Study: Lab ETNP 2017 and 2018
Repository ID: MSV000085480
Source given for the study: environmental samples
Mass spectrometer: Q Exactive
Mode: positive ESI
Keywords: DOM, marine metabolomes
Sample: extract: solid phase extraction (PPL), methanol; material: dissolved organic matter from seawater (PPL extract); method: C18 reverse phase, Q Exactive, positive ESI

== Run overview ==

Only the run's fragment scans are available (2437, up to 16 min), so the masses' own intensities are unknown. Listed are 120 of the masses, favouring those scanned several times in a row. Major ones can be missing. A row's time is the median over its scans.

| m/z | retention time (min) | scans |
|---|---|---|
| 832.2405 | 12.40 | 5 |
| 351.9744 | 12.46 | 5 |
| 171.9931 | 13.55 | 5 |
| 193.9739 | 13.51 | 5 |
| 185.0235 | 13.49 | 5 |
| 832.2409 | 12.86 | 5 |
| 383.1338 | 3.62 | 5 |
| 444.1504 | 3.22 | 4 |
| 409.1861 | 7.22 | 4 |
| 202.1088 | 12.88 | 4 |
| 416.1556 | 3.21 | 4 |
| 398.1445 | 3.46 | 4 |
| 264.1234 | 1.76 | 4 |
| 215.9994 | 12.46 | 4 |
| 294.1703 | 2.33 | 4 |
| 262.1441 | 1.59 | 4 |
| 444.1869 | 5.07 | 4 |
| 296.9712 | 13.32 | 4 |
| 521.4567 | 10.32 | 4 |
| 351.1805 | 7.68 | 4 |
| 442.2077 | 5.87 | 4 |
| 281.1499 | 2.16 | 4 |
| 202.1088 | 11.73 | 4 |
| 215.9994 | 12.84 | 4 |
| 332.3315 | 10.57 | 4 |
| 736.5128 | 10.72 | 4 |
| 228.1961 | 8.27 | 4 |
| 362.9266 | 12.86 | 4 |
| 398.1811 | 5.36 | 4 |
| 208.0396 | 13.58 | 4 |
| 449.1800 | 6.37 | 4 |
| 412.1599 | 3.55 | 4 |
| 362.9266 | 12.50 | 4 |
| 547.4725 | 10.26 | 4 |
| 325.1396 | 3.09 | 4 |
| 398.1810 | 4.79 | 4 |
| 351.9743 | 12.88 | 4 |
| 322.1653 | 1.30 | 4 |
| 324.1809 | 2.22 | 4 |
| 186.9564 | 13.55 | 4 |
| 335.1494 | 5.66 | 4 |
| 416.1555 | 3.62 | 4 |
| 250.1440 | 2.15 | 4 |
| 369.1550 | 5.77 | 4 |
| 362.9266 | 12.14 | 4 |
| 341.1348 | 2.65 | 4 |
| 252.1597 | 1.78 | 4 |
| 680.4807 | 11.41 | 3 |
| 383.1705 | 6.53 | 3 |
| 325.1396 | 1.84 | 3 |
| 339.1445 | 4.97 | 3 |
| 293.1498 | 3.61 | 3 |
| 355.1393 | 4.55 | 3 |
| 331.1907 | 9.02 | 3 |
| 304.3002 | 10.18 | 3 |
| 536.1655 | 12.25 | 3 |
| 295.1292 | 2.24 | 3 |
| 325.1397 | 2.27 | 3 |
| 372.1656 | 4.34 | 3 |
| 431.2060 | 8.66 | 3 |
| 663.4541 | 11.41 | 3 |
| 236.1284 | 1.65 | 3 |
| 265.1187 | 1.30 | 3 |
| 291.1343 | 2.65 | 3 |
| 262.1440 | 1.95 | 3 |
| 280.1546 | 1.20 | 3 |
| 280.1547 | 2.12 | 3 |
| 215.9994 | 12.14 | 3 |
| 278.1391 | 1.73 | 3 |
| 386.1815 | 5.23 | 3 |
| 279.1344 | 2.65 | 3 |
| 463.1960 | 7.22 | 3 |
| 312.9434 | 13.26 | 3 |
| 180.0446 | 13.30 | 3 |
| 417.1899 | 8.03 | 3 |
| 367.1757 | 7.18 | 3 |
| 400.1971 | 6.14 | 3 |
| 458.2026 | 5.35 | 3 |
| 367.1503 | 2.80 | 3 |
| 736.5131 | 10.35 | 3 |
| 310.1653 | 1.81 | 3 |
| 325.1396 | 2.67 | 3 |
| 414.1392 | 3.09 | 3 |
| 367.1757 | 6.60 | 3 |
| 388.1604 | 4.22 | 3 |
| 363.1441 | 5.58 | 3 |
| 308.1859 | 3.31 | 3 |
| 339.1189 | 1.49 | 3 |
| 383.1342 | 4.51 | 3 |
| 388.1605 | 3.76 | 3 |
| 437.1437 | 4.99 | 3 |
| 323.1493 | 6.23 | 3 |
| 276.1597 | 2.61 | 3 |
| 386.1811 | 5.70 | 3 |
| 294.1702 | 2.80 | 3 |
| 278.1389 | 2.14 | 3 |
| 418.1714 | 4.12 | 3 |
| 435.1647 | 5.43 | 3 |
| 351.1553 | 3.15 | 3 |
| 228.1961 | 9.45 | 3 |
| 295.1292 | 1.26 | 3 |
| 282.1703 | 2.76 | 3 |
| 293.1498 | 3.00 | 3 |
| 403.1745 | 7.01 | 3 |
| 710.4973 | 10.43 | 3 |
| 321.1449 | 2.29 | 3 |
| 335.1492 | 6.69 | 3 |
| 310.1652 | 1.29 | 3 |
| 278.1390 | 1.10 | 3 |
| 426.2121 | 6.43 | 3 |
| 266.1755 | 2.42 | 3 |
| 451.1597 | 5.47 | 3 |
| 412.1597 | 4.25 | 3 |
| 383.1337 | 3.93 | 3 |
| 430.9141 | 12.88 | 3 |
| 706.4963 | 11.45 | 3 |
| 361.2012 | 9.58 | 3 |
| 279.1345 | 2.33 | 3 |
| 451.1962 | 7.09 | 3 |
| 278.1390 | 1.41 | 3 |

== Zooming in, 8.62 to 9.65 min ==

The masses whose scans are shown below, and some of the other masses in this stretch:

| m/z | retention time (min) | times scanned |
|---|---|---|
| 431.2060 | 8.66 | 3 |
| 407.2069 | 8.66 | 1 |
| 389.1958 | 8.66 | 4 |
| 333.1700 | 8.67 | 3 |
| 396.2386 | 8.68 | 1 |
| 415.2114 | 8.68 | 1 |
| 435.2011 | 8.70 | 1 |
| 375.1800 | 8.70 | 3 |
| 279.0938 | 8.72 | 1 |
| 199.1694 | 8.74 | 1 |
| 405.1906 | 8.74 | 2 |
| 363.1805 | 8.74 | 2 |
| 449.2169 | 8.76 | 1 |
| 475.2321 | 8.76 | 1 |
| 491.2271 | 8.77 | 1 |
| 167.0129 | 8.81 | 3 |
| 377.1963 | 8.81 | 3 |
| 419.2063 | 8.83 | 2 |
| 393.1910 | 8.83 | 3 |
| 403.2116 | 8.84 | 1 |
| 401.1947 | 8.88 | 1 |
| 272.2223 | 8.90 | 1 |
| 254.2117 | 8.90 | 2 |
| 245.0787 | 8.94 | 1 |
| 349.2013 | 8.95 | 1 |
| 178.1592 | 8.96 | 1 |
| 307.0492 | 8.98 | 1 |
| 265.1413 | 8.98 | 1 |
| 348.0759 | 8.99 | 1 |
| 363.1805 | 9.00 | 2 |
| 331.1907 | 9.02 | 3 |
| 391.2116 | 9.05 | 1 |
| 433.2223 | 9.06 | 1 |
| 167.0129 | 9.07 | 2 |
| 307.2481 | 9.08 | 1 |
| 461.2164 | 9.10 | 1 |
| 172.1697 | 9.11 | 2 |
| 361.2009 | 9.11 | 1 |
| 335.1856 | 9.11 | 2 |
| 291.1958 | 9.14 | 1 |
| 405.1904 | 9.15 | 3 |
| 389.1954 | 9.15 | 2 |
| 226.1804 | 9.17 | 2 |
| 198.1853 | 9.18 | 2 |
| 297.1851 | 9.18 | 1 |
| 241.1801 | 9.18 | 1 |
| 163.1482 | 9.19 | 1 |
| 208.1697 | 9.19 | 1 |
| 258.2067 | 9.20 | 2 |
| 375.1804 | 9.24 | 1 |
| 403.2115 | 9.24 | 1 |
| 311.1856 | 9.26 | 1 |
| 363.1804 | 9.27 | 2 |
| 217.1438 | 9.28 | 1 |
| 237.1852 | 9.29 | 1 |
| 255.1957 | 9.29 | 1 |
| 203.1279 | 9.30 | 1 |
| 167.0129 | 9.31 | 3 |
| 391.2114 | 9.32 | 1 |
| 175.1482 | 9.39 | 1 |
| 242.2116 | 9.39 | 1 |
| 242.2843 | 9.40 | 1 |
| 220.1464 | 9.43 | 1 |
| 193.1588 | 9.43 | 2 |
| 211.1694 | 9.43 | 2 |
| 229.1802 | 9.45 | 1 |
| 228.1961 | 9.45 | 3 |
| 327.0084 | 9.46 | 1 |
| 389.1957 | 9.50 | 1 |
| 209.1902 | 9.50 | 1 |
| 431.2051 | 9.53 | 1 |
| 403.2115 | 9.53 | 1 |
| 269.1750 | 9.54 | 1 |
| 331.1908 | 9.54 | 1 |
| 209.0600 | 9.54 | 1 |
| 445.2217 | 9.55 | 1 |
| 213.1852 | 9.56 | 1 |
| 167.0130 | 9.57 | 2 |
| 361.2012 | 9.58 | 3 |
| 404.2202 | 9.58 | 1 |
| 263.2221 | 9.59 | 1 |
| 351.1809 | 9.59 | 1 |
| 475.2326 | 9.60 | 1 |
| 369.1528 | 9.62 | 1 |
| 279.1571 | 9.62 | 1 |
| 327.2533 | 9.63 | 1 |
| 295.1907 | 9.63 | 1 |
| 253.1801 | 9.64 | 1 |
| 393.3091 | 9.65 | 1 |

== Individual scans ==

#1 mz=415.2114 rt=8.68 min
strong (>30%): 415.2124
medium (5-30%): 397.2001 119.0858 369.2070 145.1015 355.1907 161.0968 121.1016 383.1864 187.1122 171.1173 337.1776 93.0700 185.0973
Ion formula C24H31O6+; adduct and structure open.
Structure candidates for C24H30O6 [M+H]+, most likely first:
CC(=O)C1CC(=O)C2(C)C1(C)CC(=O)C13OC21C(=O)CC1C(C)(C)C(=O)CCC13C, p=0.09
CC1=C2CC(=O)OC(C)(C)C2=CCC2(C)C3=C(COC3=O)C(C)(C(=O)C(C)O)CC12, p=0.03
not listed, p=0.88
Peaks:
m/z 93.0700 C7H9+
m/z 119.0858 C9H11+
m/z 121.1016 C9H13+
m/z 145.1015 C11H13+
m/z 161.0968 C11H13O+
m/z 171.1173 C13H15+
m/z 185.0973 C13H13O+
m/z 187.1122 C13H15O+
m/z 355.1907 C22H27O4+ loss of C2H4O2
m/z 369.2070 C23H29O4+ loss of CH2O2
m/z 383.1864 C23H27O5+ loss of CH4O
m/z 415.2124 precursor

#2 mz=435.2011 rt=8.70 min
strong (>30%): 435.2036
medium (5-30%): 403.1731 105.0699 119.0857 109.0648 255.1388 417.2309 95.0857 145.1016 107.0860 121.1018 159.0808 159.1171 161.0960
C23H31O8+; most likely C23H30O8 as [M+H]+. No structure assigned. A better scan would help confirm this.
Peaks:
m/z 95.0857 C7H11+
m/z 105.0699 C8H9+
m/z 107.0860 C8H11+
m/z 109.0648 C7H9O+
m/z 119.0857 C9H11+
m/z 121.1018 C9H13+
m/z 145.1016 C11H13+
m/z 159.0808 C11H11O+
m/z 159.1171 C12H15+
m/z 161.0960 C11H13O+
m/z 255.1388 C17H19O2+
m/z 435.2036 precursor

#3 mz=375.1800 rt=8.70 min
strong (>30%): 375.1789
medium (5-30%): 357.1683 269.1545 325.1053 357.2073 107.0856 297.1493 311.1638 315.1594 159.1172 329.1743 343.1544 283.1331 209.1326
Ion formula C21H27O6+; adduct and structure open.
Peaks:
m/z 107.0856 C8H11+
m/z 159.1172 C12H15+
m/z 209.1326 C16H17+
m/z 269.1545 C18H21O2+
m/z 283.1331 C18H19O3+ loss of C3H8O3
m/z 297.1493 C19H21O3+ loss of C2H6O3
m/z 311.1638 C20H23O3+ loss of CH2O2 + H2O
m/z 315.1594 C19H23O4+ loss of C2H4O2
m/z 329.1743 C20H25O4+ loss of CH2O2
m/z 343.1544 C20H23O5+ loss of CH4O
m/z 375.1789 precursor

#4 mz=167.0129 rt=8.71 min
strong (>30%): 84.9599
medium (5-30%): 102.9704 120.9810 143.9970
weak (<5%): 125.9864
Likely inorganic or metal-containing ion.

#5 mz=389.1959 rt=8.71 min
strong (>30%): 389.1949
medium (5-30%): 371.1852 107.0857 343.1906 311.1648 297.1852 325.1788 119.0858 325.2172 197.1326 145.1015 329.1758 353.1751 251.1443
Ion formula C22H29O6+; adduct and structure open. A better scan would help confirm this.
Peaks:
m/z 107.0857 C8H11+
m/z 119.0858 C9H11+
m/z 145.1015 C11H13+
m/z 197.1326 C15H17+
m/z 251.1443 C18H19O+
m/z 297.1852 C20H25O2+ loss of C2H4O4
m/z 311.1648 C20H23O3+ loss of C2H6O3
m/z 329.1758 C20H25O4+ loss of C2H4O2
m/z 343.1906 C21H27O4+ loss of CH2O2
m/z 353.1751 C22H25O4+ loss of 2 H2O
m/z 371.1852 C22H27O5+ loss of H2O
m/z 389.1949 precursor

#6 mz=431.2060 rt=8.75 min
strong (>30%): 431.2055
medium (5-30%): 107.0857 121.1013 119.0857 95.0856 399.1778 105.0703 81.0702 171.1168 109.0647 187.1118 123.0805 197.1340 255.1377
Ion formula C24H31O7+; adduct and structure open. A better scan would help confirm this.
Structure candidates for C24H30O7 [M+H]+, most likely first:
COC(=O)C1CC23OC2C(=O)CCC3(C)C23OC2CC2(C)C(CCC24CCC(=O)O4)C13, p=0.16
COC(=O)C1CC2=CC(=O)CCC2(C)C23OC2CC2(C)C(CCC24CC(O)C(=O)O4)C13, p=0.05
COC(=O)C1CC2=COC(=O)CCC2(C)C23OC2CC2(C)C(CCC24CCC(=O)O4)C13, p=0.04
not listed, p=0.75
Peaks:
m/z 81.0702 C6H9+
m/z 95.0856 C7H11+
m/z 105.0703 C8H9+
m/z 107.0857 C8H11+
m/z 109.0647 C7H9O+
m/z 119.0857 C9H11+
m/z 121.1013 C9H13+
m/z 123.0805 C8H11O+
m/z 171.1168 C13H15+
m/z 187.1118 C13H15O+
m/z 255.1377 C17H19O2+
m/z 431.2055 precursor

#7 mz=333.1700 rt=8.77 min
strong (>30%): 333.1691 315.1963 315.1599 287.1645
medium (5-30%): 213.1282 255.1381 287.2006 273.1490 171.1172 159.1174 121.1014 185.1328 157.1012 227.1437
Ion formula C19H25O5+; adduct and structure open.
Peaks:
m/z 121.1014 C9H13+
m/z 157.1012 C12H13+
m/z 159.1174 C12H15+
m/z 171.1172 C13H15+
m/z 185.1328 C14H17+
m/z 213.1282 C15H17O+
m/z 227.1437 C16H19O+
m/z 255.1381 C17H19O2+ loss of C2H6O3
m/z 273.1490 C17H21O3+ loss of C2H4O2
m/z 287.1645 C18H23O3+ loss of CH2O2
m/z 315.1599 C19H23O4+ loss of H2O
m/z 333.1691 precursor

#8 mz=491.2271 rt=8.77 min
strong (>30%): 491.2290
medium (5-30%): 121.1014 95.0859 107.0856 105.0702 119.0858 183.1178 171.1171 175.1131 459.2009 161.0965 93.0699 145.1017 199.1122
Tentative composition C26H35O9+. A better scan would help confirm this.
Structure candidates for C26H34O9 [M+H]+, most likely first:
Terreusterpene D, C=C1CC2C3(C)CCC(=O)C(C)(C)C3C(=O)C3(O)OC(=O)C(C1(C)C(=O)C(C)(O)C(=O)OC)C23C, p=0.14
C=C1CC2C3(C)C(O)CC(=O)C(C)(C)C3C(=O)C(O)C2(C)C2C(=O)OC(C)(C(=O)OC)C(=O)C12C (in silico), p=0.03
not listed, p=0.83
Peaks:
m/z 93.0699 C7H9+
m/z 95.0859 C7H11+
m/z 105.0702 C8H9+
m/z 107.0856 C8H11+
m/z 119.0858 C9H11+
m/z 121.1014 C9H13+
m/z 145.1017 C11H13+
m/z 161.0965 C11H13O+
m/z 171.1171 C13H15+
m/z 183.1178 C14H15+
m/z 199.1122 C14H15O+
m/z 459.2009 C25H31O8+ loss of CH4O
m/z 491.2290 precursor

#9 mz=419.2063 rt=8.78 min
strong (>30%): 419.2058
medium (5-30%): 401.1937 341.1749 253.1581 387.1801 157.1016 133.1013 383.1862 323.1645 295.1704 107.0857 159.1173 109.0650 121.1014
Tentative composition C23H31O7+.
Peaks:
m/z 107.0857 C8H11+
m/z 109.0650 C7H9O+
m/z 121.1014 C9H13+
m/z 133.1013 C10H13+
m/z 157.1016 C12H13+
m/z 159.1173 C12H15+
m/z 253.1581 C18H21O+
m/z 295.1704 C20H23O2+
m/z 323.1645 C21H23O3+
m/z 341.1749 C21H25O4+ loss of C2H6O3
m/z 383.1862 C23H27O5+ loss of 2 H2O
m/z 387.1801 C22H27O6+ loss of CH4O
m/z 419.2058 precursor

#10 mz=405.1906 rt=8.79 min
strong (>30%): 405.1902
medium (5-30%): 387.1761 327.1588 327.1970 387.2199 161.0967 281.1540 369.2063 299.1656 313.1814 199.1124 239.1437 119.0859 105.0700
C22H29O7+; most likely C22H28O7 as [M+H]+. No structure assigned.
Structure candidates, most likely first:
C=C1C(=O)C23CC1CCC2C12COC(O)C1C(C)(C)C(OC(C)=O)CC2OC3=O as [M+H]+, p=0.20
Xerophilusin G, C=C1C(=O)C23C(O)C1CCC2C12COC3(O)C(O)C1C(C)(COC(C)=O)CCC2O as [M+H-H2O]+, p=0.03
not listed, p=0.77
Peaks:
m/z 105.0700 C8H9+
m/z 119.0859 C9H11+
m/z 161.0967 C11H13O+
m/z 199.1124 C14H15O+
m/z 239.1437 C17H19O+
m/z 281.1540 C19H21O2+
m/z 327.1588 C20H23O4+ loss of C2H6O3
m/z 405.1902 precursor

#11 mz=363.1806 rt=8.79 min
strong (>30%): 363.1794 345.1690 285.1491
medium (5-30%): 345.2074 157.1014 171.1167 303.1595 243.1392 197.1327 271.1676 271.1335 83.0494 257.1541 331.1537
C20H27O6+; most likely C20H26O6 as [M+H]+. No structure assigned.
Peaks:
m/z 83.0494 C5H7O+
m/z 157.1014 C12H13+
m/z 171.1167 C13H15+
m/z 197.1327 C15H17+
m/z 243.1392 C16H19O2+
m/z 257.1541 C17H21O2+
m/z 271.1335 C17H19O3+ loss of C3H8O3
m/z 285.1491 C18H21O3+ loss of C2H6O3
m/z 303.1595 C18H23O4+ loss of C2H4O2
m/z 331.1537 C19H23O5+ loss of CH4O
m/z 363.1794 precursor

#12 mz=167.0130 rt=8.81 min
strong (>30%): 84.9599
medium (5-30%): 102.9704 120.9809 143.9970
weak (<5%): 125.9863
Likely inorganic or metal-containing ion.

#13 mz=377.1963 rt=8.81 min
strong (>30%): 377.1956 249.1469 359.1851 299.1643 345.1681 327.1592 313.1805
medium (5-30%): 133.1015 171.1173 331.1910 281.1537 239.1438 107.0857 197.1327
Ion formula C21H29O6+; adduct and structure open.
Peaks:
m/z 107.0857 C8H11+
m/z 133.1015 C10H13+
m/z 171.1173 C13H15+
m/z 197.1327 C15H17+
m/z 239.1438 C17H19O+
m/z 281.1537 C19H21O2+
m/z 299.1643 C19H23O3+ loss of C2H6O3
m/z 313.1805 C20H25O3+ loss of CH2O2 + H2O
m/z 327.1592 C20H23O4+
m/z 331.1910 C20H27O4+ loss of CH2O2
m/z 359.1851 C21H27O5+ loss of H2O
m/z 377.1956 precursor

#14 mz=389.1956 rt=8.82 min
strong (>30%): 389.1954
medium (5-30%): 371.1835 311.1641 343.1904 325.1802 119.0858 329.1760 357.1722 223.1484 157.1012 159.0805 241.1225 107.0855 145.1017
Tentative composition C22H29O6+.
Peaks:
m/z 107.0855 C8H11+
m/z 119.0858 C9H11+
m/z 145.1017 C11H13+
m/z 157.1012 C12H13+
m/z 159.0805 C11H11O+
m/z 223.1484 C17H19+
m/z 241.1225 C16H17O2+
m/z 311.1641 C20H23O3+ loss of C2H6O3
m/z 325.1802 C21H25O3+ loss of CH2O2 + H2O
m/z 329.1760 C20H25O4+ loss of C2H4O2
m/z 343.1904 C21H27O4+ loss of CH2O2
m/z 389.1954 precursor

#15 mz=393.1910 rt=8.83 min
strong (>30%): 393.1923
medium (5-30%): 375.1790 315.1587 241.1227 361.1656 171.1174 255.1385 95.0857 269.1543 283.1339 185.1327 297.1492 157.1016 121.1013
C21H29O7+; most likely C21H28O7 as [M+H]+. No structure assigned.
Peaks:
m/z 95.0857 C7H11+
m/z 121.1013 C9H13+
m/z 157.1016 C12H13+
m/z 171.1174 C13H15+
m/z 185.1327 C14H17+
m/z 241.1227 C16H17O2+
m/z 255.1385 C17H19O2+
m/z 269.1543 C18H21O2+
m/z 283.1339 C18H19O3+
m/z 297.1492 C19H21O3+
m/z 315.1587 C19H23O4+ loss of C2H6O3
m/z 361.1656 C20H25O6+ loss of CH4O
m/z 393.1923 precursor

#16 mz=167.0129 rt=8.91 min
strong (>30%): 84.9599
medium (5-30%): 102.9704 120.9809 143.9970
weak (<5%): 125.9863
Likely inorganic or metal-containing ion.

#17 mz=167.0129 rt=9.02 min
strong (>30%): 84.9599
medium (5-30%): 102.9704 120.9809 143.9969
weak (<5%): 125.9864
Likely inorganic or metal-containing ion.

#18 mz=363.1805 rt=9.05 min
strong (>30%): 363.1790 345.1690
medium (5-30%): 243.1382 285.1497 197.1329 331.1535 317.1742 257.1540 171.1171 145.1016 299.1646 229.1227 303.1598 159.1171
C20H27O6+; most likely C20H26O6 as [M+H]+. No structure assigned.
Peaks:
m/z 145.1016 C11H13+
m/z 159.1171 C12H15+
m/z 171.1171 C13H15+
m/z 197.1329 C15H17+
m/z 229.1227 C15H17O2+
m/z 243.1382 C16H19O2+
m/z 257.1540 C17H21O2+
m/z 285.1497 C18H21O3+ loss of C2H6O3
m/z 299.1646 C19H23O3+ loss of CH2O2 + H2O
m/z 303.1598 C18H23O4+ loss of C2H4O2
m/z 317.1742 C19H25O4+ loss of CH2O2
m/z 331.1535 C19H23O5+ loss of CH4O
m/z 363.1790 precursor

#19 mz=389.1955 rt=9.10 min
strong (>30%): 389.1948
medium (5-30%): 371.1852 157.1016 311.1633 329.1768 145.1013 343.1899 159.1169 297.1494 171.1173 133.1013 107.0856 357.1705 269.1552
Tentative composition C22H29O6+.
Peaks:
m/z 107.0856 C8H11+
m/z 133.1013 C10H13+
m/z 145.1013 C11H13+
m/z 157.1016 C12H13+
m/z 159.1169 C12H15+
m/z 171.1173 C13H15+
m/z 297.1494 C19H21O3+ loss of C3H8O3
m/z 343.1899 C21H27O4+ loss of CH2O2
m/z 357.1705 C21H25O5+ loss of CH4O
m/z 371.1852 C22H27O5+ loss of H2O
m/z 389.1948 precursor

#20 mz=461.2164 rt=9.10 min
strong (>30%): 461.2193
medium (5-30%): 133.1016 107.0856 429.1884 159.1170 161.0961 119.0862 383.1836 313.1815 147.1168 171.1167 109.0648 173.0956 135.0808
Tentative composition C25H33O8+. A better scan would help confirm this.
Peaks:
m/z 107.0856 C8H11+
m/z 109.0648 C7H9O+
m/z 119.0862 C9H11+
m/z 133.1016 C10H13+
m/z 135.0808 C9H11O+
m/z 147.1168 C11H15+
m/z 159.1170 C12H15+
m/z 161.0961 C11H13O+
m/z 171.1167 C13H15+
m/z 173.0956 C12H13O+
m/z 461.2193 precursor

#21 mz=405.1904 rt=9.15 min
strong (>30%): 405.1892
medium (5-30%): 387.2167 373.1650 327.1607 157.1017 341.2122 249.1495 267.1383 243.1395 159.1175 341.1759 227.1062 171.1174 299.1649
Tentative composition C22H29O7+.
Peaks:
m/z 157.1017 C12H13+
m/z 159.1175 C12H15+
m/z 171.1174 C13H15+
m/z 227.1062 C15H15O2+
m/z 249.1495 C15H21O3+
m/z 267.1383 C18H19O2+
m/z 299.1649 C19H23O3+
m/z 341.1759 C21H25O4+ loss of CH2O2 + H2O
m/z 373.1650 C21H25O6+ loss of CH4O
m/z 405.1892 precursor

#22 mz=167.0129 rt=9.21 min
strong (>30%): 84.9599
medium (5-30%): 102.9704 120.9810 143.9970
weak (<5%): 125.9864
Likely inorganic or metal-containing ion.

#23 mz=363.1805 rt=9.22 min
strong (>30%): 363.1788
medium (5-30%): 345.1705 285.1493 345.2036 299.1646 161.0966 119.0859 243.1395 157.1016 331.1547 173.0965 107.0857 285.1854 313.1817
C20H27O6+; most likely C20H26O6 as [M+H]+. No structure assigned.
Peaks:
m/z 107.0857 C8H11+
m/z 119.0859 C9H11+
m/z 157.1016 C12H13+
m/z 161.0966 C11H13O+
m/z 173.0965 C12H13O+
m/z 285.1493 C18H21O3+ loss of C2H6O3
m/z 285.1854 C19H25O2+ loss of CH2O4
m/z 299.1646 C19H23O3+ loss of CH2O2 + H2O
m/z 331.1547 C19H23O5+ loss of CH4O
m/z 345.1705 C20H25O5+ loss of H2O
m/z 363.1788 precursor

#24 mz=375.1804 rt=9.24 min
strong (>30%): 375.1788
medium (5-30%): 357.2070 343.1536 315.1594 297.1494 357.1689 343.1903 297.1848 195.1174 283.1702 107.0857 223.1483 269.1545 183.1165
Ion formula C21H27O6+; adduct and structure open.
Peaks:
m/z 107.0857 C8H11+
m/z 183.1165 C14H15+
m/z 195.1174 C15H15+
m/z 223.1483 C17H19+
m/z 269.1545 C18H21O2+
m/z 283.1702 C19H23O2+ loss of C2H4O4
m/z 297.1494 C19H21O3+ loss of C2H6O3
m/z 297.1848 C20H25O2+ loss of CH2O4
m/z 315.1594 C19H23O4+ loss of C2H4O2
m/z 343.1536 C20H23O5+ loss of CH4O
m/z 375.1788 precursor

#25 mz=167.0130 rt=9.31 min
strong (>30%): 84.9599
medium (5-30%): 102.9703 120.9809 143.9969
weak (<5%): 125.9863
Likely inorganic or metal-containing ion.

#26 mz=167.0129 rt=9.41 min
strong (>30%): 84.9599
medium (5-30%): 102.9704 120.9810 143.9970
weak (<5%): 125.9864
Likely inorganic or metal-containing ion.

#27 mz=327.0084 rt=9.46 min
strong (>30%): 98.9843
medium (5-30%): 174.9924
Tentative composition C9H19Cl3O4P+.
Structure candidates for C9H18Cl3O4P [M+H]+, most likely first:
Tris(2-chloropropyl) phosphate, CC(Cl)COP(=O)(OCC(C)Cl)OCC(C)Cl, p=0.38
Tris(1-chloro-2-propyl)phosphate, CC(CCl)OP(=O)(OC(C)CCl)OC(C)CCl, p=0.17
bis(1-chloropropan-2-yl) 2-chloropropyl phosphate, CC(Cl)COP(=O)(OC(C)CCl)OC(C)CCl, p=0.06
1-chloropropan-2-yl bis(2-chloropropyl) phosphate, CC(Cl)COP(=O)(OCC(C)Cl)OC(C)CCl, p=0.04
Tris(3-chloropropyl) phosphate, O=P(OCCCCl)(OCCCCl)OCCCCl, p=0.04
not listed, p=0.31

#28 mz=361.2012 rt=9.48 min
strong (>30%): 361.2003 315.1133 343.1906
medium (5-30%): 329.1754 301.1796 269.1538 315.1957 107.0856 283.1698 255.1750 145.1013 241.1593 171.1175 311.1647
Ion formula C21H29O5+; adduct and structure open.
Structure candidates, most likely first:
C=C1CCC(C)C(C)(CCC2=CC(OC)OC2=O)CC=CC=C1C(=O)O as [M+H]+, p=0.04
sarcrassin E, COC(=O)C1=CC=C(C(C)C)CCC2=CCCC(C)(OC2=O)C(=O)CC1 as [M+H]+, p=0.03
Nigakilactone a, COC1=CC(C)C2CC3OC(=O)CC4C(C)C(O)C(O)C(C2(C)C1=O)C34C as [M+H-H2O]+, p=0.03
not listed, p=0.90
Peaks:
m/z 107.0856 C8H11+
m/z 145.1013 C11H13+
m/z 171.1175 C13H15+
m/z 241.1593 C17H21O+
m/z 255.1750 C18H23O+
m/z 269.1538 C18H21O2+ loss of C3H8O3
m/z 283.1698 C19H23O2+ loss of C2H6O3
m/z 301.1796 C19H25O3+ loss of C2H4O2
m/z 311.1647 C20H23O3+
m/z 315.1957 C20H27O3+ loss of CH2O2
m/z 329.1754 C20H25O4+ loss of CH4O
m/z 343.1906 C21H27O4+ loss of H2O
m/z 361.2003 precursor

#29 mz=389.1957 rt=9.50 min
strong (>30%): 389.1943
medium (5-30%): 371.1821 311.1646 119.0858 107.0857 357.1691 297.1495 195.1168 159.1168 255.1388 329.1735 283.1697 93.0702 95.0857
Tentative composition C22H29O6+.
Peaks:
m/z 93.0702 C7H9+
m/z 95.0857 C7H11+
m/z 107.0857 C8H11+
m/z 119.0858 C9H11+
m/z 159.1168 C12H15+
m/z 195.1168 C15H15+
m/z 255.1388 C17H19O2+
m/z 283.1697 C19H23O2+
m/z 297.1495 C19H21O3+ loss of C3H8O3
m/z 311.1646 C20H23O3+ loss of C2H6O3
m/z 357.1691 C21H25O5+ loss of CH4O
m/z 389.1943 precursor

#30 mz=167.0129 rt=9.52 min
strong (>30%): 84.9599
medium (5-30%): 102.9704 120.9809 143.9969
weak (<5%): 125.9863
Likely inorganic or metal-containing ion.

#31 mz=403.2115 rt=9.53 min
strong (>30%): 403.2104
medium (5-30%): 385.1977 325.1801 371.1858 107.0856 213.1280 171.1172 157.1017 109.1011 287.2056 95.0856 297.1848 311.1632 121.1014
Tentative composition C23H31O6+.
Peaks:
m/z 95.0856 C7H11+
m/z 107.0856 C8H11+
m/z 109.1011 C8H13+
m/z 121.1014 C9H13+
m/z 157.1017 C12H13+
m/z 171.1172 C13H15+
m/z 213.1280 C15H17O+
m/z 297.1848 C20H25O2+
m/z 325.1801 C21H25O3+ loss of C2H6O3
m/z 371.1858 C22H27O5+ loss of CH4O
m/z 403.2104 precursor

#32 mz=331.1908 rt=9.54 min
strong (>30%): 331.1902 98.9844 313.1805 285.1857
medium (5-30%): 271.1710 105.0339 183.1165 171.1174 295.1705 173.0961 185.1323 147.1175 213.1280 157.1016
Ion formula C20H27O4+; adduct and structure open.
Peaks:
m/z 105.0339 C7H5O+
m/z 147.1175 C11H15+
m/z 157.1016 C12H13+
m/z 171.1174 C13H15+
m/z 173.0961 C12H13O+
m/z 183.1165 C14H15+
m/z 185.1323 C14H17+
m/z 213.1280 C15H17O+
m/z 285.1857 C19H25O2+ loss of CH2O2
m/z 295.1705 C20H23O2+ loss of 2 H2O
m/z 313.1805 C20H25O3+ loss of H2O
m/z 331.1902 precursor

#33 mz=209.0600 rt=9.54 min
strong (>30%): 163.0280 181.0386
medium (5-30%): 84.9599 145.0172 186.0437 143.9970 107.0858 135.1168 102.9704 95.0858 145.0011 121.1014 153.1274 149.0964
Formula: undetermined. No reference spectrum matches.

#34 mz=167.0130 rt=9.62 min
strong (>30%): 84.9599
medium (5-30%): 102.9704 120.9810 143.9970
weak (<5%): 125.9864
Likely inorganic or metal-containing ion.

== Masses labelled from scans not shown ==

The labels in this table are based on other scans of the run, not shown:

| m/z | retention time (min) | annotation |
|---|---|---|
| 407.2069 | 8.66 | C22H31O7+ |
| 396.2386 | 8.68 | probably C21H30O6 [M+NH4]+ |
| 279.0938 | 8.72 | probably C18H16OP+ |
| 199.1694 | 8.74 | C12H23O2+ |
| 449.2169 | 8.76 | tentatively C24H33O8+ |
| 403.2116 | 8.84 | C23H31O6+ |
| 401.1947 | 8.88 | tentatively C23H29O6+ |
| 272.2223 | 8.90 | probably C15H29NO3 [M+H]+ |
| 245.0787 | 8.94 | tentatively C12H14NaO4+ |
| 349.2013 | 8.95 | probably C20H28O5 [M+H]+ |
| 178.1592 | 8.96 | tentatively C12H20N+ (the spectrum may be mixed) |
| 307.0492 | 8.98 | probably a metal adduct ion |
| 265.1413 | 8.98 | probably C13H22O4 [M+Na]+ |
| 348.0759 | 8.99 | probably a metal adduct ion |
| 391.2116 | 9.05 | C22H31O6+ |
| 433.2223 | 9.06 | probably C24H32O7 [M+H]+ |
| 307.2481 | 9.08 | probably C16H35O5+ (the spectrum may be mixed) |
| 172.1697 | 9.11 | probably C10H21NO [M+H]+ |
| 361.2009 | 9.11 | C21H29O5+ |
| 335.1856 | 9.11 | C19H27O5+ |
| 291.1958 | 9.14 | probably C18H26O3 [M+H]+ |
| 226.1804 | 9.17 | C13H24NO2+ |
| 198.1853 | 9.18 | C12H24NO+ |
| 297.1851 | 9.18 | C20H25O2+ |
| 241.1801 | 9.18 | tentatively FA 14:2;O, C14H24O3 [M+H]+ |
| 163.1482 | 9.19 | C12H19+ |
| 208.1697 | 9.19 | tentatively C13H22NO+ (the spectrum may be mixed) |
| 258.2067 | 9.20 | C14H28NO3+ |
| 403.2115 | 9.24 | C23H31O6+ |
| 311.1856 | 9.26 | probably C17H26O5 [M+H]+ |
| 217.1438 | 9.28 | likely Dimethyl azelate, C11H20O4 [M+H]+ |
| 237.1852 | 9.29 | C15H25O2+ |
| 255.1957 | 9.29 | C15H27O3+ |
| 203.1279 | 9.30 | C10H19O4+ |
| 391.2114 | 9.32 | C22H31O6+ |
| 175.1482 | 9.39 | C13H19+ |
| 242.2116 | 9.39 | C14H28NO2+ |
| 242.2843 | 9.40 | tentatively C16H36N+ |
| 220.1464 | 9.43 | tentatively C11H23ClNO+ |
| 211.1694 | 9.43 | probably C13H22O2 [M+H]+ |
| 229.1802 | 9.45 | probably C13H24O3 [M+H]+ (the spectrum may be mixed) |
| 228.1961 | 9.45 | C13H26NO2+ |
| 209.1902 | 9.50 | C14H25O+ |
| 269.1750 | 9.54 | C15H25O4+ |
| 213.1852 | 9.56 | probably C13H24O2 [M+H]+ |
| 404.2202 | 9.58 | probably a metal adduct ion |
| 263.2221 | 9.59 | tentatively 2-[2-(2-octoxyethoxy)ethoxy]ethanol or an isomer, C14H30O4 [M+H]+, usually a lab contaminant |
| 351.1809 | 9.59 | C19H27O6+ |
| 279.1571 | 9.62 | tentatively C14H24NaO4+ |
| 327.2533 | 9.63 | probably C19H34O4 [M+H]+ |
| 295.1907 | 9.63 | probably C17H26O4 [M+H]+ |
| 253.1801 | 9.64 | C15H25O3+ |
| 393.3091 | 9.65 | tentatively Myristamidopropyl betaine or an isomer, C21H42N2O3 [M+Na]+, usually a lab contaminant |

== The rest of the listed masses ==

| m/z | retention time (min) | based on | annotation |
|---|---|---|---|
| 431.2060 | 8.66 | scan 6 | probably C24H31O7+ |
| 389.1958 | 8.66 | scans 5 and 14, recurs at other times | probably C22H29O6+ (perhaps background, or a peak's tail) |
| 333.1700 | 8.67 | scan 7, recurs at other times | C19H25O5+ (perhaps background, or a peak's tail) |
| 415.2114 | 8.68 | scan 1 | C24H31O6+ |
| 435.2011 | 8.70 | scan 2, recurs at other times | probably C23H30O8 [M+H]+ (perhaps background, or a peak's tail) |
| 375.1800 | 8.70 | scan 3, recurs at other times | C21H27O6+ (perhaps background, or a peak's tail) |
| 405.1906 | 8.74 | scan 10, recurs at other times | probably C22H28O7 [M+H]+ (perhaps background, or a peak's tail) |
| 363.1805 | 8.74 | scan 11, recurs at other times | probably C20H26O6 [M+H]+ (perhaps background, or a peak's tail) |
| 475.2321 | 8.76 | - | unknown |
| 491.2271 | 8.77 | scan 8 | tentatively C26H35O9+ |
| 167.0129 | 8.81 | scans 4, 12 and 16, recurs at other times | probably an inorganic or metal-containing ion (perhaps background, or a peak's tail) |
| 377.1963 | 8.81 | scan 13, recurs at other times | C21H29O6+ (perhaps background, or a peak's tail) |
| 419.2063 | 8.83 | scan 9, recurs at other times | tentatively C23H31O7+ (perhaps background, or a peak's tail) |
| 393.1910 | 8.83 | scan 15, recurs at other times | probably C21H28O7 [M+H]+ (perhaps background, or a peak's tail) |
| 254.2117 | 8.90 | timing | probably [M+H-H2O]+ of the molecule that gives 272.2223 (C15H29NO3) |
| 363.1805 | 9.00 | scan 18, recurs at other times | probably C20H26O6 [M+H]+ (perhaps background, or a peak's tail) |
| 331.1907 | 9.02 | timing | probably [M+H-H2O]+ of the molecule that gives 349.2013 (C20H28O5) |
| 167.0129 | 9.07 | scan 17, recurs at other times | probably an inorganic or metal-containing ion (perhaps background, or a peak's tail) |
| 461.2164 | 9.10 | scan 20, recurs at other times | tentatively C25H33O8+ (perhaps background, or a peak's tail) |
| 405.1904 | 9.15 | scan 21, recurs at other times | tentatively C22H29O7+ (perhaps background, or a peak's tail) |
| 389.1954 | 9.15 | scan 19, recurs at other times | tentatively C22H29O6+ (perhaps background, or a peak's tail) |
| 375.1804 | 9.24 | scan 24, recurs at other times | C21H27O6+ (perhaps background, or a peak's tail) |
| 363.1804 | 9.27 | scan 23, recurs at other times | probably C20H26O6 [M+H]+ (perhaps background, or a peak's tail) |
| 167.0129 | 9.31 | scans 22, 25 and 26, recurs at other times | probably an inorganic or metal-containing ion (perhaps background, or a peak's tail) |
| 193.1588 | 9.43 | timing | probably [M+H-2H2O]+ of the molecule that gives 229.1802 (C13H24O3) |
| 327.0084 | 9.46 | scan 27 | tentatively C9H19Cl3O4P+ |
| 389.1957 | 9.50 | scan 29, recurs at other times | tentatively C22H29O6+ (perhaps background, or a peak's tail) |
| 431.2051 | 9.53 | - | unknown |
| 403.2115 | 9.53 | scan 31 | tentatively C23H31O6+ |
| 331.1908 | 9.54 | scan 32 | C20H27O4+ |
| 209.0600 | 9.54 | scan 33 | unknown |
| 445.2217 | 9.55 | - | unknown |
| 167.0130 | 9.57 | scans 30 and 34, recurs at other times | probably an inorganic or metal-containing ion (perhaps background, or a peak's tail) |
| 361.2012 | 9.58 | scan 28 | C21H29O5+ |
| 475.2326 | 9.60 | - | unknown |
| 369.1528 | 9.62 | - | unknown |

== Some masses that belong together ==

- At 8.90 min, 2 masses probably come from one molecule, C15H29NO3: 272.2223 [M+H]+ and 254.2117 [M+H-H2O]+.
- At 8.95 min, 2 masses probably come from one molecule, C20H28O5: 349.2013 [M+H]+ and 331.1907 [M+H-H2O]+.
- At 9.45 min, 2 masses probably come from one molecule, C13H24O3: 229.1802 [M+H]+ and 193.1588 [M+H-2H2O]+.